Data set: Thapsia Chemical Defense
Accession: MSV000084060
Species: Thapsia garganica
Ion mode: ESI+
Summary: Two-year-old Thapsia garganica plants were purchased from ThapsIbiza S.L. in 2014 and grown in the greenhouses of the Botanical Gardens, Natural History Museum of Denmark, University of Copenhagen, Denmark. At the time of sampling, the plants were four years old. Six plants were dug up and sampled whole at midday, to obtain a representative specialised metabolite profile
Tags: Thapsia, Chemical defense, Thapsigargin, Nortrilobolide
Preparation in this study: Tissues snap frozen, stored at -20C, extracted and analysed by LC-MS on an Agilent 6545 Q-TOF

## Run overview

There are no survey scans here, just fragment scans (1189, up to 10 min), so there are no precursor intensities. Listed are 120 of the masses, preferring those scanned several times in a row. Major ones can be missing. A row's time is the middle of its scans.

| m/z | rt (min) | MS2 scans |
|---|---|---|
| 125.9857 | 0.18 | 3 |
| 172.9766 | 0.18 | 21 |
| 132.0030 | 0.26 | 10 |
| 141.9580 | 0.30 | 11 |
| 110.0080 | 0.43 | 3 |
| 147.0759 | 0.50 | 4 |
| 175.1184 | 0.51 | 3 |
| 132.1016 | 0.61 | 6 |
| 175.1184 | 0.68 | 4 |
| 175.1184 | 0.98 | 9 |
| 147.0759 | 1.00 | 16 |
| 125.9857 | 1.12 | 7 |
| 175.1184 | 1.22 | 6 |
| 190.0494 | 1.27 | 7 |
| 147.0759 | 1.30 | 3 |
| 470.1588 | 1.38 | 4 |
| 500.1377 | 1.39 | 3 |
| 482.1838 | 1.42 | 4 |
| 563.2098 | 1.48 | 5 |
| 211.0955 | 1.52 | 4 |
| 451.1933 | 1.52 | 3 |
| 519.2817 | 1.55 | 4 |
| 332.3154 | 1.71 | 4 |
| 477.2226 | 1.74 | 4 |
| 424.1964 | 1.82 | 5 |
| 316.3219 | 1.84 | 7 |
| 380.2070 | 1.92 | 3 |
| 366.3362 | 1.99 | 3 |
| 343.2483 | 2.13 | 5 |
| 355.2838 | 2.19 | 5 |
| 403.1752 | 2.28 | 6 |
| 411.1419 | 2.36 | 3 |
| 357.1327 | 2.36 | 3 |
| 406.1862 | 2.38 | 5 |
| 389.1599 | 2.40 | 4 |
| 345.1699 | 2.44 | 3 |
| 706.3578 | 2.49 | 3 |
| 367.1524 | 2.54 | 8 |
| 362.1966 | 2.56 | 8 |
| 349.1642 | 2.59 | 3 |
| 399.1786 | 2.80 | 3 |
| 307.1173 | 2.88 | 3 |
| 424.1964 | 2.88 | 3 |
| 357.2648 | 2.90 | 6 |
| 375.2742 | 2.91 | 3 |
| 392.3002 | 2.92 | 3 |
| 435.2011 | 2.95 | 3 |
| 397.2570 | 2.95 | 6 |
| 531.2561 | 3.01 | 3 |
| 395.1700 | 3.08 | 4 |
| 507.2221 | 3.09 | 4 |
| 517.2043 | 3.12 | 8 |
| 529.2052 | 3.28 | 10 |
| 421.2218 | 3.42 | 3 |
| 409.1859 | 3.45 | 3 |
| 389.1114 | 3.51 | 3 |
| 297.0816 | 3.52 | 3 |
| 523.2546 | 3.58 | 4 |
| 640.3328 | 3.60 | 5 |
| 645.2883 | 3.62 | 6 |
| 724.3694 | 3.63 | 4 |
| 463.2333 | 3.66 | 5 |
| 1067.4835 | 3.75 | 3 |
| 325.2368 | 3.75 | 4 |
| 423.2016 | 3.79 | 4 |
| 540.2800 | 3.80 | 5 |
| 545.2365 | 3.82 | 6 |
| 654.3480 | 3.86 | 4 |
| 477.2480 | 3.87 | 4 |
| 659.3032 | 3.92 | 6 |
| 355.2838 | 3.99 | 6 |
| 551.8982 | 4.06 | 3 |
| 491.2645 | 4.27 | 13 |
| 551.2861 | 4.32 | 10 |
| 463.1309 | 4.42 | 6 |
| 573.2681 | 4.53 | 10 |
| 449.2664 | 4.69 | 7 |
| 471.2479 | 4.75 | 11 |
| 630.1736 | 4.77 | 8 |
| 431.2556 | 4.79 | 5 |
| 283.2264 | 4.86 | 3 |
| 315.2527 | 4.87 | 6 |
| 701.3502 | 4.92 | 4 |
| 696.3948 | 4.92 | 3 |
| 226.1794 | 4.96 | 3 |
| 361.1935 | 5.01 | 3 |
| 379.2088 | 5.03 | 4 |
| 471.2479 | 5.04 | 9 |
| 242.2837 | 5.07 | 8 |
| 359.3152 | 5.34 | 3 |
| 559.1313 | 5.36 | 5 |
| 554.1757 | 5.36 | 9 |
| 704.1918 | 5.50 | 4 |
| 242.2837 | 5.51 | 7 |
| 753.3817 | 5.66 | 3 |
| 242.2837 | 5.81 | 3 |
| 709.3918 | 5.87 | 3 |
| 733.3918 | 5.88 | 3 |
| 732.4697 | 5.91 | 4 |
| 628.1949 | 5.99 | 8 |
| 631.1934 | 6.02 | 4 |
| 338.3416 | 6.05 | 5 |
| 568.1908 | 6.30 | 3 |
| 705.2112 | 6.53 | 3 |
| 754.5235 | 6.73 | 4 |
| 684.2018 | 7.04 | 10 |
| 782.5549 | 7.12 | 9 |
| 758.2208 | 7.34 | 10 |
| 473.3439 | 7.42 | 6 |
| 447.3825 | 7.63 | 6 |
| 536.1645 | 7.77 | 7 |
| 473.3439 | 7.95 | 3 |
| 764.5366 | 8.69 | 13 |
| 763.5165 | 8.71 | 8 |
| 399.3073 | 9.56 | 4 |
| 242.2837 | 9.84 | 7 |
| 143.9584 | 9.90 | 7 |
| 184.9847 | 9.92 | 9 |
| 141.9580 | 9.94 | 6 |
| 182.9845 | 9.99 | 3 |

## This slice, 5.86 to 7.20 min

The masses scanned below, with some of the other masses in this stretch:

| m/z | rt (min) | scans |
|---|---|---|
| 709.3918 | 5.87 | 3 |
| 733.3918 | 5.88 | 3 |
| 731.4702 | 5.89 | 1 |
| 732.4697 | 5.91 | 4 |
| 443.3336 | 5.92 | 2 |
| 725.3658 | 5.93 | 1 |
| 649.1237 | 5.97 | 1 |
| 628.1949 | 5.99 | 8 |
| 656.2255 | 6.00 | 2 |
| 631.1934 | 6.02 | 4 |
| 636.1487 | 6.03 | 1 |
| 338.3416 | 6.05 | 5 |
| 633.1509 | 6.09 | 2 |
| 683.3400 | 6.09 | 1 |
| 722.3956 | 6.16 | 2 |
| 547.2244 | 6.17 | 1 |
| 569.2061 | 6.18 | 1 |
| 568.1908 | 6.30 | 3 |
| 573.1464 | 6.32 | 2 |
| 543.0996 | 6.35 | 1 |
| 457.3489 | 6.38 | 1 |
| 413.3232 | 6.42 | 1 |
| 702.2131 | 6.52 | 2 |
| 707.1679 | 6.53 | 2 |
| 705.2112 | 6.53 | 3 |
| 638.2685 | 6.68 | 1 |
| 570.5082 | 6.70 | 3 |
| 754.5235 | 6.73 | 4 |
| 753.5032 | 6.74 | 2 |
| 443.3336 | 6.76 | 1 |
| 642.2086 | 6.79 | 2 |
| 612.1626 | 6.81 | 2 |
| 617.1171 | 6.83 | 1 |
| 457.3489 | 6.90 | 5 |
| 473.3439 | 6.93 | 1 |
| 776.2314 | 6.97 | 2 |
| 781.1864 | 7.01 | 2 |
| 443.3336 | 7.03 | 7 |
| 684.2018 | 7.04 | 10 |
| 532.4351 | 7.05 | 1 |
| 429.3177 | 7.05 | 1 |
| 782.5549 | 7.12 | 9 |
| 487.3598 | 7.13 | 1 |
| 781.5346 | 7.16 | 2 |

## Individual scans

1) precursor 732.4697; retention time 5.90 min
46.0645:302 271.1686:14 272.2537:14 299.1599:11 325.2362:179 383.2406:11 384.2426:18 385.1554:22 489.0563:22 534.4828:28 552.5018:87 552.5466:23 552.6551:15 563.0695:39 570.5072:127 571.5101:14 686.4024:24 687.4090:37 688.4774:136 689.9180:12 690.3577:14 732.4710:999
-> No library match. Formula: undetermined. Mass differences fit CO2 to 688.4774, C2H7N to 687.4090. Fragments with one fitting formula: 46.0645 C2H8N+.

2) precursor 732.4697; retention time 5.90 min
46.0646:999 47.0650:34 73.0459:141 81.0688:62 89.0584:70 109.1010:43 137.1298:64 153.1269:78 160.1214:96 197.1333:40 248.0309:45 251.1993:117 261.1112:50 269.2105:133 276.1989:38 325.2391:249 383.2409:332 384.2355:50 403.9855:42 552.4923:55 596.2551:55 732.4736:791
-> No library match. Formula: undetermined. Fragments with one fitting formula: 153.1269 C10H17O+, 89.0584 C4H9O2+, 81.0688 C6H9+, 46.0646 C2H8N+.

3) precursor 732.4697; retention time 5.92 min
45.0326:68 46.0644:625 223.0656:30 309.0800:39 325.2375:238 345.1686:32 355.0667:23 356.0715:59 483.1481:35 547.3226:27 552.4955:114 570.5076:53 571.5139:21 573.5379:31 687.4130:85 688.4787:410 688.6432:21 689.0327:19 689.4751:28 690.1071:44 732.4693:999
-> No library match. Formula: undetermined. Mass differences fit CO2 to 688.4787, C2H7N to 687.4130. Fragments with one fitting formula: 46.0644 C2H8N+, 45.0326 C2H5O+.

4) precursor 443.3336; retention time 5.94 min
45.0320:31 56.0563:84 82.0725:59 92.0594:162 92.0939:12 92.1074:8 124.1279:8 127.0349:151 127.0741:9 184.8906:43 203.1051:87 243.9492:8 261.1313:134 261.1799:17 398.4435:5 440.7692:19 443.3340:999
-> Tentative composition C23H48NaO6+. This scan alone may not settle the call.

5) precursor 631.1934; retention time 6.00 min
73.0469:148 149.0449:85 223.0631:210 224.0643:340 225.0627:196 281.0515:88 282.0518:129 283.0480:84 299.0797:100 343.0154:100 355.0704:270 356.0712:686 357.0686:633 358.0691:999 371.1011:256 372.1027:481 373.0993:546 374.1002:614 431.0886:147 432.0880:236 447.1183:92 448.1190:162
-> Reads as siloxane background ion. This scan alone may not settle the call.

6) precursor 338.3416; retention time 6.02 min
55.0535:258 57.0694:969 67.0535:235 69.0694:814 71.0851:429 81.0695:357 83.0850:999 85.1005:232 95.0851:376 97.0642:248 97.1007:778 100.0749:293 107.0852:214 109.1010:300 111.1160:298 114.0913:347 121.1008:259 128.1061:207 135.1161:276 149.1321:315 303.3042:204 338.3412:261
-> Ion C22H44NO+, likely [M+H]+ of C22H43NO; structure open. Likely class: Fatty Acyls.
Peak assignments: 55.0535 C4H7+; 57.0694 C4H9+; 67.0535 C5H7+; 69.0694 C5H9+; 71.0851 C5H11+; 81.0695 C6H9+; 83.0850 C6H11+; 85.1005 C6H13+; 95.0851 C7H11+; 97.0642 C6H9O+; 97.1007 C7H13+; 100.0749 C5H10NO+; 107.0852 C8H11+; 109.1010 C8H13+; 111.1160 C8H15+; 114.0913 C6H12NO+; 121.1008 C9H13+; 128.1061 C7H14NO+; 135.1161 C10H15+; 149.1321 C11H17+; 303.3042 C22H39+ (loss of H2O + NH3); 338.3412 precursor

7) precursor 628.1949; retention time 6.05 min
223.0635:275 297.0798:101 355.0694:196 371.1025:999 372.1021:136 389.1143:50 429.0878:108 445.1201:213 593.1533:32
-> Reads as siloxane background ion.

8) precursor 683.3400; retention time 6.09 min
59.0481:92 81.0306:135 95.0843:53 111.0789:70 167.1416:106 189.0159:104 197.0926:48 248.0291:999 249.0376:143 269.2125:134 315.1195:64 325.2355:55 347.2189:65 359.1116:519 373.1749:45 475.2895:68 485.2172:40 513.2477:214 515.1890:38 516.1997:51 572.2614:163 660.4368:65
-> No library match. Formula: undetermined. Fragments with one fitting formula: 95.0843 C7H11+, 59.0481 C3H7O+.

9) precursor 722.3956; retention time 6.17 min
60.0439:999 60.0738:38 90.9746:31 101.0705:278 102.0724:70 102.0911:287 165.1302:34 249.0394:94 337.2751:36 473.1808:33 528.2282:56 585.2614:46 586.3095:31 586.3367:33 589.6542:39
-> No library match. Formula: undetermined. Fragments with one fitting formula: 102.0911 C5H12NO+, 101.0705 C4H9N2O+, 60.0439 C2H6NO+.

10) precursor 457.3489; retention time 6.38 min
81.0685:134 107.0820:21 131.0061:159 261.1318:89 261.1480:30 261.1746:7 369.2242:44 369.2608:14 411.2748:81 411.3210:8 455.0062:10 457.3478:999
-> Tentative composition C24H50NaO6+. This scan alone may not settle the call.

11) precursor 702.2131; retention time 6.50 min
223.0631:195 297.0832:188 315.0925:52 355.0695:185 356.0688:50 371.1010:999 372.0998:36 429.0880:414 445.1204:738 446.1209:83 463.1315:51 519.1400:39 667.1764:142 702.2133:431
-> Reads as siloxane background ion.

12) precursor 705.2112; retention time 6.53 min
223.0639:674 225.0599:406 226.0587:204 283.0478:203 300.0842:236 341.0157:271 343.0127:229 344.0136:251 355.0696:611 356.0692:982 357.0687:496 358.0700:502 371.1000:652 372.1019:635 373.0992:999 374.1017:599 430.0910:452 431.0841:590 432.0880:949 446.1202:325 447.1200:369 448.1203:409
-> Reads as siloxane background ion. This scan alone may not settle the call.

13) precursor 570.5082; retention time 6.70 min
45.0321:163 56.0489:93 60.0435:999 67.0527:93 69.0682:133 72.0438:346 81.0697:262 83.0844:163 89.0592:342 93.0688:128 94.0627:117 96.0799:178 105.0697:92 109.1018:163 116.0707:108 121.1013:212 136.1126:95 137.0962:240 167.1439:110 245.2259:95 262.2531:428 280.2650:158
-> Tentative composition C34H68NO5+.
Peak assignments: 56.0489 C3H6N+; 60.0435 C2H6NO+; 72.0438 C3H6NO+; 81.0697 C6H9+; 83.0844 C6H11+; 93.0688 C7H9+; 96.0799 C6H10N+; 105.0697 C8H9+; 116.0707 C5H10NO2+; 121.1013 C9H13+; 137.0962 C9H13O+; 245.2259 C18H29+; 262.2531 C18H32N+

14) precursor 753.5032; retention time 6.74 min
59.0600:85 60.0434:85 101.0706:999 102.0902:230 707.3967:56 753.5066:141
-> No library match. Formula: undetermined. Fragments with one fitting formula: 101.0706 C4H9N2O+, 60.0434 C2H6NO+, 59.0600 C2H7N2+.

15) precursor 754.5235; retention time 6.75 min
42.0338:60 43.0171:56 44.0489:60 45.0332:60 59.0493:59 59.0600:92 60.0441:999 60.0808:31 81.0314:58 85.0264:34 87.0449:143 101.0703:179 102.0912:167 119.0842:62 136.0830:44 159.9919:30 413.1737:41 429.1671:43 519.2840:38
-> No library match. Formula: undetermined. Fragments with one fitting formula: 119.0842 C9H11+, 102.0912 C5H12NO+, 101.0703 C4H9N2O+, 60.0441 C2H6NO+, 59.0600 C2H7N2+, 59.0493 C3H7O+, 45.0332 C2H5O+, 44.0489 C2H6N+, 43.0171 C2H3O+, 42.0338 C2H4N+.

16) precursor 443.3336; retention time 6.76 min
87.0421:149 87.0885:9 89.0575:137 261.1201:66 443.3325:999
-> Tentative composition C23H48NaO6+. This scan alone may not settle the call.

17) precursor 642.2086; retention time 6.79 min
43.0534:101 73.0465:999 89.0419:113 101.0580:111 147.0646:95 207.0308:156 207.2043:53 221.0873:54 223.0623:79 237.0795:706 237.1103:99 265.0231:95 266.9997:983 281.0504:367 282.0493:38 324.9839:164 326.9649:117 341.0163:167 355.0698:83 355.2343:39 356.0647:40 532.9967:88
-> Reads as siloxane background ion.

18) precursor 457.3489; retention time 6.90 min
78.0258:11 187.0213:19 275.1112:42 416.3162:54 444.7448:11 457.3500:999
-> Tentative composition C24H50NaO6+. This scan alone may not settle the call.

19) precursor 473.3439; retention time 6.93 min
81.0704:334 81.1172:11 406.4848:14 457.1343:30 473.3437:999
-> Ion C24H50NaO7+, likely [M+Na]+ of C24H50O7; structure open. Likely class: Organooxygen compounds. This scan alone may not settle the call.
Peak assignments: 81.0704 C6H9+; 473.3437 precursor
Chance of each structure for C24H50O7 [M+Na]+: Hexaethylene glycol monododecyl ether, CCCCCCCCCCCCOCCOCCOCCOCCOCCOCCO 43%; CC(C)CC(C)CC(CC(C)C)OCCOCCOCCOCCOCCOCCO 9%; not listed 48%

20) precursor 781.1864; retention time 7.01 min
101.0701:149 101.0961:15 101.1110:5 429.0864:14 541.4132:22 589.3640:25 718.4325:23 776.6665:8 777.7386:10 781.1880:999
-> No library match. Formula: undetermined. Fragments with one fitting formula: 101.0961 C6H13O+, 101.0701 C4H9N2O+.

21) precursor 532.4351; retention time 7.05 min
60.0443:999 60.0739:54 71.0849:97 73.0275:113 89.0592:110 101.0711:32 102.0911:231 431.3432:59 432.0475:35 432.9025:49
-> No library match. Formula candidates: C33H58NO4+ 0.77. If C33H58NO4+: assigned ions: 102.0911 C5H12NO+, 73.0275 C3H5O2+, 71.0849 C5H11+, 60.0443 C2H6NO+.

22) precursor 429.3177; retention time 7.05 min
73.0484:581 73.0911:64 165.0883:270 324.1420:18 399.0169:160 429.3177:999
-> Tentative composition C22H46NaO6+. This scan alone may not settle the call.

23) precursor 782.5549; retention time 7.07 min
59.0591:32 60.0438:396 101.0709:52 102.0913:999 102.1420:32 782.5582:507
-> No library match. Formula: undetermined. Fragments with one fitting formula: 102.0913 C5H12NO+, 101.0709 C4H9N2O+, 60.0438 C2H6NO+.

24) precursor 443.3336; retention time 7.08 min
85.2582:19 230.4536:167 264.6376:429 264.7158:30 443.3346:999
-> Tentative composition C23H48NaO6+. This scan alone may not settle the call.

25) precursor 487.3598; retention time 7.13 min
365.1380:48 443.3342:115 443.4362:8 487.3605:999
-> Tentative composition C25H52NaO7+.

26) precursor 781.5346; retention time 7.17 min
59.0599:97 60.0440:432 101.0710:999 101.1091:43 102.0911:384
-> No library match. Formula: undetermined. Fragments with one fitting formula: 102.0911 C5H12NO+, 101.0710 C4H9N2O+, 60.0440 C2H6NO+, 59.0599 C2H7N2+.

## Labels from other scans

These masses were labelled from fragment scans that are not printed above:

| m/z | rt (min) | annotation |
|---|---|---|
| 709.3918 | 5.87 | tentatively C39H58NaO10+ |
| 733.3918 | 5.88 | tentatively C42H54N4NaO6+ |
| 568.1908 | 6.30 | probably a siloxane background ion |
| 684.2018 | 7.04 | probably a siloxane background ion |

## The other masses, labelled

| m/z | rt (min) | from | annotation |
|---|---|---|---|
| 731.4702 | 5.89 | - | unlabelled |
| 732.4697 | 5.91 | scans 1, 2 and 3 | unlabelled |
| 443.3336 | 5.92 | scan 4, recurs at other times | tentatively C23H48NaO6+ (perhaps background, or a peak's tail) |
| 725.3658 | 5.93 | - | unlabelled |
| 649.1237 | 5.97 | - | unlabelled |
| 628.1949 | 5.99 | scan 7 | probably a siloxane background ion |
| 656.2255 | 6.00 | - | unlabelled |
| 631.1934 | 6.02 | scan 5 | probably a siloxane background ion |
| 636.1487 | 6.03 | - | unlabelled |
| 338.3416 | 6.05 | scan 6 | probably C22H43NO [M+H]+ |
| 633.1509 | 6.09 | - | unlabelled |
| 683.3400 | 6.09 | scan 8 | unlabelled |
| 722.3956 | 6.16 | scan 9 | unlabelled |
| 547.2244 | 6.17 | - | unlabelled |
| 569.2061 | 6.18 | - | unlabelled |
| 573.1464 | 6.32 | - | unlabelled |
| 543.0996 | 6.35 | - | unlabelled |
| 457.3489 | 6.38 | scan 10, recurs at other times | tentatively C24H50NaO6+ (perhaps background, or a peak's tail) |
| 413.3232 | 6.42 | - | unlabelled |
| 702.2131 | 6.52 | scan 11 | probably a siloxane background ion |
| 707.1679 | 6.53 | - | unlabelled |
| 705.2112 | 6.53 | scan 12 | probably a siloxane background ion |
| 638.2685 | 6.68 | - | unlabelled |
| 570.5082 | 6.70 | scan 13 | tentatively C34H68NO5+ |
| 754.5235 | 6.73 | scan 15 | unlabelled |
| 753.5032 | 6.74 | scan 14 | unlabelled |
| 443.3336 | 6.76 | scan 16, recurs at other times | tentatively C23H48NaO6+ (perhaps background, or a peak's tail) |
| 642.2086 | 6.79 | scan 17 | probably a siloxane background ion |
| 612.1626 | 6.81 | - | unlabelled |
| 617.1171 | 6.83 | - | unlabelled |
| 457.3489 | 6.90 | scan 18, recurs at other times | tentatively C24H50NaO6+ (perhaps background, or a peak's tail) |
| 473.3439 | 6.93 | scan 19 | probably C24H50O7 [M+Na]+ |
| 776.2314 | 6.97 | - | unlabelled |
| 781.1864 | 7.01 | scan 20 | unlabelled |
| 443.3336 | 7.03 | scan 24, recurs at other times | tentatively C23H48NaO6+ (perhaps background, or a peak's tail) |
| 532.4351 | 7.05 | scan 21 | unlabelled |
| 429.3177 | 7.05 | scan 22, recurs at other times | tentatively C22H46NaO6+ (perhaps background, or a peak's tail) |
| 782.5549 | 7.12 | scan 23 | unlabelled |
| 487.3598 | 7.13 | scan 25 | tentatively C25H52NaO7+ |
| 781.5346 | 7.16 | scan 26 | unlabelled |